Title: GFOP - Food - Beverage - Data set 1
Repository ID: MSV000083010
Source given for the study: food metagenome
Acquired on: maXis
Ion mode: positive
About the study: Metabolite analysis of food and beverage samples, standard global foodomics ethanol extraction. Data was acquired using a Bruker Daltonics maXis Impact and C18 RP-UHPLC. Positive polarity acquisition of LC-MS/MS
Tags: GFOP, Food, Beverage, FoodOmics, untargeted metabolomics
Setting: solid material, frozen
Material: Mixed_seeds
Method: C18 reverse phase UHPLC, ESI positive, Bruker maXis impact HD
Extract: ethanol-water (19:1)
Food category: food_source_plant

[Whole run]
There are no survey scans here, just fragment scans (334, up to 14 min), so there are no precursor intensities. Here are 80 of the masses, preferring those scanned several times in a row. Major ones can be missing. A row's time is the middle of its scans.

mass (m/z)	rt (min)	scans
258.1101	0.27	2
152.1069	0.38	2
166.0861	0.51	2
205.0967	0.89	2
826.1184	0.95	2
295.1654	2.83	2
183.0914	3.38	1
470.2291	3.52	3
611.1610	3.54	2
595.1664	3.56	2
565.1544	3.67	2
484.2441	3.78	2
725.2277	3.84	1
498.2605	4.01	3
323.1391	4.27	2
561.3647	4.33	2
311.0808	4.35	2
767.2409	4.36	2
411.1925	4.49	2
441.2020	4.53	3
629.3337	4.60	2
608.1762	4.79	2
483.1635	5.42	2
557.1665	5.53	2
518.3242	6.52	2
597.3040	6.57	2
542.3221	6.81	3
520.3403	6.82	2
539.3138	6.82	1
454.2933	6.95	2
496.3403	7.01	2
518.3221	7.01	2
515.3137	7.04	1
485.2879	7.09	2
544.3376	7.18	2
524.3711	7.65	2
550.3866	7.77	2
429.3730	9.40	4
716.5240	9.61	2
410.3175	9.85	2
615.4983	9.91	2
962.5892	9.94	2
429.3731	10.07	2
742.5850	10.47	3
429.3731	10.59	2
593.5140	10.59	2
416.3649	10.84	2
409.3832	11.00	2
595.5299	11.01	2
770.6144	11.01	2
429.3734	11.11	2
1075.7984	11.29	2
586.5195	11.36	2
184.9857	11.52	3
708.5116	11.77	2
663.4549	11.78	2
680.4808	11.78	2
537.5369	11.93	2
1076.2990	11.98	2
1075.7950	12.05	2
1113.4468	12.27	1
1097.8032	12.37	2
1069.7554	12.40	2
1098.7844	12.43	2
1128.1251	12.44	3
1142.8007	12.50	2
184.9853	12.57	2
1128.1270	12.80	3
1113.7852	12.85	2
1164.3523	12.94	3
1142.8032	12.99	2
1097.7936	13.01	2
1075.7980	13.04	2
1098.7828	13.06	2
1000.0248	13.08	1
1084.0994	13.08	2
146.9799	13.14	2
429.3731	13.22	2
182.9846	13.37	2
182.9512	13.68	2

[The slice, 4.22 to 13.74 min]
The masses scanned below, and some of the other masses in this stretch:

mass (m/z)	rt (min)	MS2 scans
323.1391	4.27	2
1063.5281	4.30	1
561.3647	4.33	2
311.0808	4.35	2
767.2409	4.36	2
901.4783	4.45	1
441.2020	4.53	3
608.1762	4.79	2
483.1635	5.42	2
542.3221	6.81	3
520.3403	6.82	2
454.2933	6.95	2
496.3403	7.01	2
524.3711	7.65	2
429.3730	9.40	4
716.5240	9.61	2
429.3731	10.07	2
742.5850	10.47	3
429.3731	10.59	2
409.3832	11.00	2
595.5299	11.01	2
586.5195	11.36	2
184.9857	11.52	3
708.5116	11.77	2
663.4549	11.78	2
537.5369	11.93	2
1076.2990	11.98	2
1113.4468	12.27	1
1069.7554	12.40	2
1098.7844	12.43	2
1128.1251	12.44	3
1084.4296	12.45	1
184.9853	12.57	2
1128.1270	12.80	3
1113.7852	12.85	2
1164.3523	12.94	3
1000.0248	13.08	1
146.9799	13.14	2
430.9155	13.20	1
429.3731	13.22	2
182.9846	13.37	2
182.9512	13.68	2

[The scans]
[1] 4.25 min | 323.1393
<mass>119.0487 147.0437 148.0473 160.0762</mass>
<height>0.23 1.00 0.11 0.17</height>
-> [M+H]+ of C19H18N2O3, probably N-(p-Coumaroyl) serotonin, O=C(C=Cc1ccc(O)cc1)NCCc1c[nH]c2ccc(O)cc12. Likely class: Indoles and derivatives.
Peak formulas, by exact mass: m/z 119.0487 C8H7O+ (*C=Cc1ccc(O)cc1); m/z 147.0437 C9H7O2+ coumaroyl acylium; m/z 160.0762 C10H10NO+ (*CCc1c[nH]c2ccc(O)cc12)
Candidates for C19H18N2O3 [M+H]+, with the chance of each: N-(p-Coumaroyl) serotonin, O=C(C=Cc1ccc(O)cc1)NCCc1c[nH]c2ccc(O)cc12, p=0.71; none of these, p=0.29

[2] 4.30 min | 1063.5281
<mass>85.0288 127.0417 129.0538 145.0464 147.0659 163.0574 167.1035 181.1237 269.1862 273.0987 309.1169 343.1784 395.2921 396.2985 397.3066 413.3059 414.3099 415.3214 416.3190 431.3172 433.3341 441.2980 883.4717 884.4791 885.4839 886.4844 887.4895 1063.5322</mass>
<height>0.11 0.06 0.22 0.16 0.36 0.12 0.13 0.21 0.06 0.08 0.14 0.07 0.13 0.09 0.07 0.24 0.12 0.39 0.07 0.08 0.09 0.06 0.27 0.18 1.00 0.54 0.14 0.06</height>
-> Best ion formula, uncertain: C51H83O23+. Likely class: Steroids and steroid derivatives.
Peak formulas, by exact mass: m/z 85.0288 C4H5O2+; m/z 129.0538 C6H9O3+; m/z 147.0659 C6H11O4+; m/z 309.1169 C12H21O9+; m/z 395.2921 C27H39O2+; m/z 413.3059 C27H41O3+; m/z 415.3214 C27H43O3+; m/z 441.2980 C28H41O4+; m/z 883.4717 C38H75O22+; m/z 885.4839 C45H73O17+; m/z 1063.5322 C51H83O23+ precursor

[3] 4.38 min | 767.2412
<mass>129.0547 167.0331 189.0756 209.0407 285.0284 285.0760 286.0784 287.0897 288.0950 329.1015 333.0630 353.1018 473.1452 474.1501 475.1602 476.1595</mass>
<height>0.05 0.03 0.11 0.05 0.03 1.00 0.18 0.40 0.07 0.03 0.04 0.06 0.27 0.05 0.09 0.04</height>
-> C35H43O19+; most likely C35H42O19 as [M+H]+. No structure assigned.
Peak formulas, by exact mass: m/z 129.0547 C6H9O3+; m/z 189.0756 C8H13O5+; m/z 285.0760 C16H13O5+; m/z 287.0897 C16H15O5+; m/z 353.1018 C20H17O6+; m/z 473.1452 C24H25O10+; m/z 475.1602 C24H27O10+

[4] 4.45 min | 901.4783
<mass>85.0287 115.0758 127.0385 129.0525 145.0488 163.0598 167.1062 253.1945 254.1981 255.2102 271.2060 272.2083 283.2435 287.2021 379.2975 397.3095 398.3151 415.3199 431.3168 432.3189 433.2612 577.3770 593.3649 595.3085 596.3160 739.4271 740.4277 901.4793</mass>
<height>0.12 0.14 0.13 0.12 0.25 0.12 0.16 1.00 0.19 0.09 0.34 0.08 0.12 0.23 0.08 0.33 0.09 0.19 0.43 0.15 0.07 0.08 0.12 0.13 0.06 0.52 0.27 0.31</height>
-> [M+H-H2O]+ of C45H74O19; a weak lead is CC(CCC1(O)OC2CC3C4CC=C5CC(OC6OC(CO)C(OC7OC(CO)C(O)C(O)C7O)C(O)C6O)CCC5(C)C4CCC3(C)C2C1C)COC1OC(CO)C(O)C(O)C1O or something close to it. Likely class: Steroids and steroid derivatives.
Peak formulas, by exact mass: m/z 85.0287 C4H5O2+; m/z 115.0758 C6H11O2+; m/z 127.0385 C6H7O3+; m/z 145.0488 C6H9O4+; m/z 163.0598 C6H11O5+; m/z 167.1062 C10H15O2+; m/z 253.1945 C19H25+; m/z 255.2102 C19H27+; m/z 271.2060 C19H27O+; m/z 379.2975 C27H39O+; m/z 397.3095 C27H41O2+; m/z 415.3199 C27H43O3+; m/z 431.3168 C27H43O4+; m/z 593.3649 C33H53O9+; m/z 595.3085 C31H47O11+; m/z 739.4271 C39H63O13+; m/z 901.4793 C45H73O18+ precursor
Candidates for C45H74O19 [M+H-H2O]+, with the chance of each: CC(CCC1(O)OC2CC3C4CC=C5CC(OC6OC(CO)C(O)C(O)C6OC6OC(CO)C(O)C(O)C6O)CCC5(C)C4CCC3(C)C2C1C)COC1OC(CO)C(O)C(O)C1O, p=0.04; Melongoside O, CC(CCC1(O)OC2CC3C4CC=C5CC(OC6OC(CO)C(O)C(OC7OC(CO)C(O)C(O)C7O)C6O)CCC5(C)C4CCC3(C)C2C1C)COC1OC(CO)C(O)C(O)C1O, p=0.04; CC(CCC1(O)OC2CC3C4CC=C5CC(OC6OC(CO)C(OC7OC(CO)C(O)C(O)C7O)C(O)C6O)CCC5(C)C4CCC3(C)C2C1C)COC1OC(CO)C(O)C(O)C1O, p=0.04; none of these, p=0.88

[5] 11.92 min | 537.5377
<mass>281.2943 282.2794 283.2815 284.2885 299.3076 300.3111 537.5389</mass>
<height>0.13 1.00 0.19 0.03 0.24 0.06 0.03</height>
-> [M+H]+ of C34H68N2O2; a weak lead is N-[2-(hexadecanoylamino)ethyl]hexadecanamide, CCCCCCCCCCCCCCCC(=O)NCCNC(=O)CCCCCCCCCCCCCCC or something close to it. This scan alone may not settle the call.
Peak formulas, by exact mass: m/z 281.2943 C18H37N2+; m/z 282.2794 C18H36NO+; m/z 537.5389 C34H69N2O2+ precursor

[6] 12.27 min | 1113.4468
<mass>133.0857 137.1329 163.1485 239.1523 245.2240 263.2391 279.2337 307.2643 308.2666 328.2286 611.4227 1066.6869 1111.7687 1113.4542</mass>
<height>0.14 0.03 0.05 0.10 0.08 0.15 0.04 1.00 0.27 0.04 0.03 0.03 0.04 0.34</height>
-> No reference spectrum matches. Formula: undetermined. By mass alone: 163.1485 C12H19+, 133.0857 C6H13O3+.

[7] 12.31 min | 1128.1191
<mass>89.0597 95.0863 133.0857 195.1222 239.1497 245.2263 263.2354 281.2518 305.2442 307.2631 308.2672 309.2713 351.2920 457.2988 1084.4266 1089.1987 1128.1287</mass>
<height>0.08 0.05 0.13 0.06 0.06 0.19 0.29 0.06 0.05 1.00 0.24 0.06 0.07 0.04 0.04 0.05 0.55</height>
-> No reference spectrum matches. Formula: undetermined. By mass alone: 133.0857 C6H13O3+, 89.0597 C4H9O2+.

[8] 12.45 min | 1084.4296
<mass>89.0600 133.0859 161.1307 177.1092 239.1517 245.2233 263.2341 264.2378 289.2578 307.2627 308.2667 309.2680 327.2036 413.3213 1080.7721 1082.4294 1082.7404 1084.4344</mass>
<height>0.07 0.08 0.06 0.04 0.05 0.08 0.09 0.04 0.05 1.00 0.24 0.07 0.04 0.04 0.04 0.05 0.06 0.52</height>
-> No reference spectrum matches. Formula: undetermined. By mass alone: 133.0859 C6H13O3+, 89.0600 C4H9O2+.

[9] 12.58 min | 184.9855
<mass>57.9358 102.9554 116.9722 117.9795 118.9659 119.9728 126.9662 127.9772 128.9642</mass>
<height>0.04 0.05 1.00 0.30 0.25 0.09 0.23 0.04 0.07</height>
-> Reads as inorganic or metal-containing ion.

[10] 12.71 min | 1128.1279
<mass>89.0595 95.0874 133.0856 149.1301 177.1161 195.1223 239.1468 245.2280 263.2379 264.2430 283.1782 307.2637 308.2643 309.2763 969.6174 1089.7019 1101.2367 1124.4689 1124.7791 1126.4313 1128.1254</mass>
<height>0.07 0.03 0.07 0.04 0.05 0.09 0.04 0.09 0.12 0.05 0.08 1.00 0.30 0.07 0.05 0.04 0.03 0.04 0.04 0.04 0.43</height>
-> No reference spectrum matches. Formula: undetermined. By mass alone: 133.0856 C6H13O3+, 89.0595 C4H9O2+.

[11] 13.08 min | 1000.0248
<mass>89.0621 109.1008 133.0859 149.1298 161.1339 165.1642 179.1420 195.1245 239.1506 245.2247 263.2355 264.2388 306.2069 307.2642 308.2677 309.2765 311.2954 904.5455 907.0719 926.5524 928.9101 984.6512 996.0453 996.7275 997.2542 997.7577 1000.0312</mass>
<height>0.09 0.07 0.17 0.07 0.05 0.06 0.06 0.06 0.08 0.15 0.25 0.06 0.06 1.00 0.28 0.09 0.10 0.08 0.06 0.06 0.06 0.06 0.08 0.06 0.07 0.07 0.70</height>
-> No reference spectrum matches. Formula: undetermined. By mass alone: 165.1642 C12H21+, 133.0859 C6H13O3+, 109.1008 C8H13+. Possible markers: 133.0859 (polyethylene glycol unit).

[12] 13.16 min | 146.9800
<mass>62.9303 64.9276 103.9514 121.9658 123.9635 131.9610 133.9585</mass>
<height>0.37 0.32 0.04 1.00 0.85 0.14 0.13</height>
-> Reads as inorganic or metal-containing ion.

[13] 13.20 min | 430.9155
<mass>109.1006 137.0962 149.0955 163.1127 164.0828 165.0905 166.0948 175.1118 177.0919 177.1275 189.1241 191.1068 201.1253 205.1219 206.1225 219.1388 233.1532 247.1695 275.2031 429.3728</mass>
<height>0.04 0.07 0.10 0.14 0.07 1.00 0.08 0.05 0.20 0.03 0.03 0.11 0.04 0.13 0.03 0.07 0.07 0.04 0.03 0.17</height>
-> Reads as salt cluster ion. This scan alone may not settle the call.

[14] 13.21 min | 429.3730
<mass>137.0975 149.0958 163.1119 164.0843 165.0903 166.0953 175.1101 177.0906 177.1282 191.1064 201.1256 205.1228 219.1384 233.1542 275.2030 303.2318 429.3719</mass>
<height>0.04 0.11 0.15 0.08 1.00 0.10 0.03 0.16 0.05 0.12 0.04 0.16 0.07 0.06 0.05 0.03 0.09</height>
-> C29H49O2+; most likely C29H48O2 as [M+H]+. No structure assigned. Likely class: Prenol lipids.
Peak formulas, by exact mass: m/z 149.0958 C10H13O+; m/z 163.1119 C11H15O+; m/z 165.0903 C10H13O2+; m/z 177.0906 C11H13O2+; m/z 177.1282 C12H17O+; m/z 191.1064 C12H15O2+; m/z 205.1228 C13H17O2+; m/z 219.1384 C14H19O2+; m/z 233.1542 C15H21O2+; m/z 429.3719 C29H49O2+ precursor

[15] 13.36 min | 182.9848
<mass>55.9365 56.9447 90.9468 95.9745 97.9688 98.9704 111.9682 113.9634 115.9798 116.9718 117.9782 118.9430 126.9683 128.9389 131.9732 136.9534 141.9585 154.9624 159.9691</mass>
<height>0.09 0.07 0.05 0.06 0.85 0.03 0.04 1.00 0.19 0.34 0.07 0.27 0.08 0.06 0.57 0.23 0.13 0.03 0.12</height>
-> Reads as inorganic or metal-containing ion.

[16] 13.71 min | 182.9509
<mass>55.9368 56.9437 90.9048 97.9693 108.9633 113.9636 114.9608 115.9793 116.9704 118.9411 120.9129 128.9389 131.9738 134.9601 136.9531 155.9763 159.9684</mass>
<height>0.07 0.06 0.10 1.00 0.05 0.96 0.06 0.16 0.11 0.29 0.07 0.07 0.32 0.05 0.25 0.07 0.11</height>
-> Reads as inorganic or metal-containing ion.

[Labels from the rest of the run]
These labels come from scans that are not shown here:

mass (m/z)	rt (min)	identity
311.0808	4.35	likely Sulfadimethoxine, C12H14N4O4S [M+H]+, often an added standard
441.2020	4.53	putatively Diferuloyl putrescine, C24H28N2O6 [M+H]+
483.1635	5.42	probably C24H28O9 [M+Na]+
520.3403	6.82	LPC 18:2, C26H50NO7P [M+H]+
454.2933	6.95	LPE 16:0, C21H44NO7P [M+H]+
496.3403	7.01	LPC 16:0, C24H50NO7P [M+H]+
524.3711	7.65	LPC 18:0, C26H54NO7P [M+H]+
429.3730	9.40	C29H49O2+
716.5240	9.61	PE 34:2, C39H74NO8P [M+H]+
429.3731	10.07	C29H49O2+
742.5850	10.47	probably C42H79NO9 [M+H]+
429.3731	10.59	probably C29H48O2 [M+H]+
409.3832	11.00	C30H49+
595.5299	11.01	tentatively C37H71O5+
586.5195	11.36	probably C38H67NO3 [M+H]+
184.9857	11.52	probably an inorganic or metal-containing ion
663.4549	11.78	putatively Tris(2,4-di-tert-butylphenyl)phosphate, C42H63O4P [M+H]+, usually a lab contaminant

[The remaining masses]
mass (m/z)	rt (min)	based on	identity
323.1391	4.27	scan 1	likely N-(p-Coumaroyl) serotonin, C19H18N2O3 [M+H]+
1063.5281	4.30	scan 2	tentatively C51H83O23+
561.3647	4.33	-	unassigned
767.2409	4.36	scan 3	probably C35H42O19 [M+H]+
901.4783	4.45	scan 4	tentatively CC(CCC1(O)OC2CC3C4CC=C5CC(OC6OC(CO)C(OC7OC(CO)C(O)C(O)C7O)C(O)C6O)CCC5(C)C4CCC3(C)C2C1C)COC1OC(CO)C(O)C(O)C1O or an isomer, C45H74O19 [M+H-H2O]+
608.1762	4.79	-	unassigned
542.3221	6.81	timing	probably [M+Na]+ of the molecule that gives 520.3403 (LPC 18:2)
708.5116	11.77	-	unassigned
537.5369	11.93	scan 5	tentatively N-[2-(hexadecanoylamino)ethyl]hexadecanamide or an isomer, C34H68N2O2 [M+H]+, usually a lab contaminant
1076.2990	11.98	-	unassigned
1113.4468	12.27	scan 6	unassigned
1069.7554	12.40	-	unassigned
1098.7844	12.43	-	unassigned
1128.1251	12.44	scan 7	unassigned
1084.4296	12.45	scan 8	unassigned
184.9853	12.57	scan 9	probably an inorganic or metal-containing ion
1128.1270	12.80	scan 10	unassigned
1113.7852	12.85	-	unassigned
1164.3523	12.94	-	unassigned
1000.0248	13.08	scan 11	unassigned
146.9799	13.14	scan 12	probably an inorganic or metal-containing ion
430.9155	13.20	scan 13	probably a salt cluster ion
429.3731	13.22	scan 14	probably C29H48O2 [M+H]+
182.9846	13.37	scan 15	probably an inorganic or metal-containing ion
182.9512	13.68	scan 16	probably an inorganic or metal-containing ion

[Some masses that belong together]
- At 6.82 min, 2 masses probably come from one molecule, LPC 18:2 (C26H50NO7P): 520.3403 [M+H]+ and 542.3221 [M+Na]+.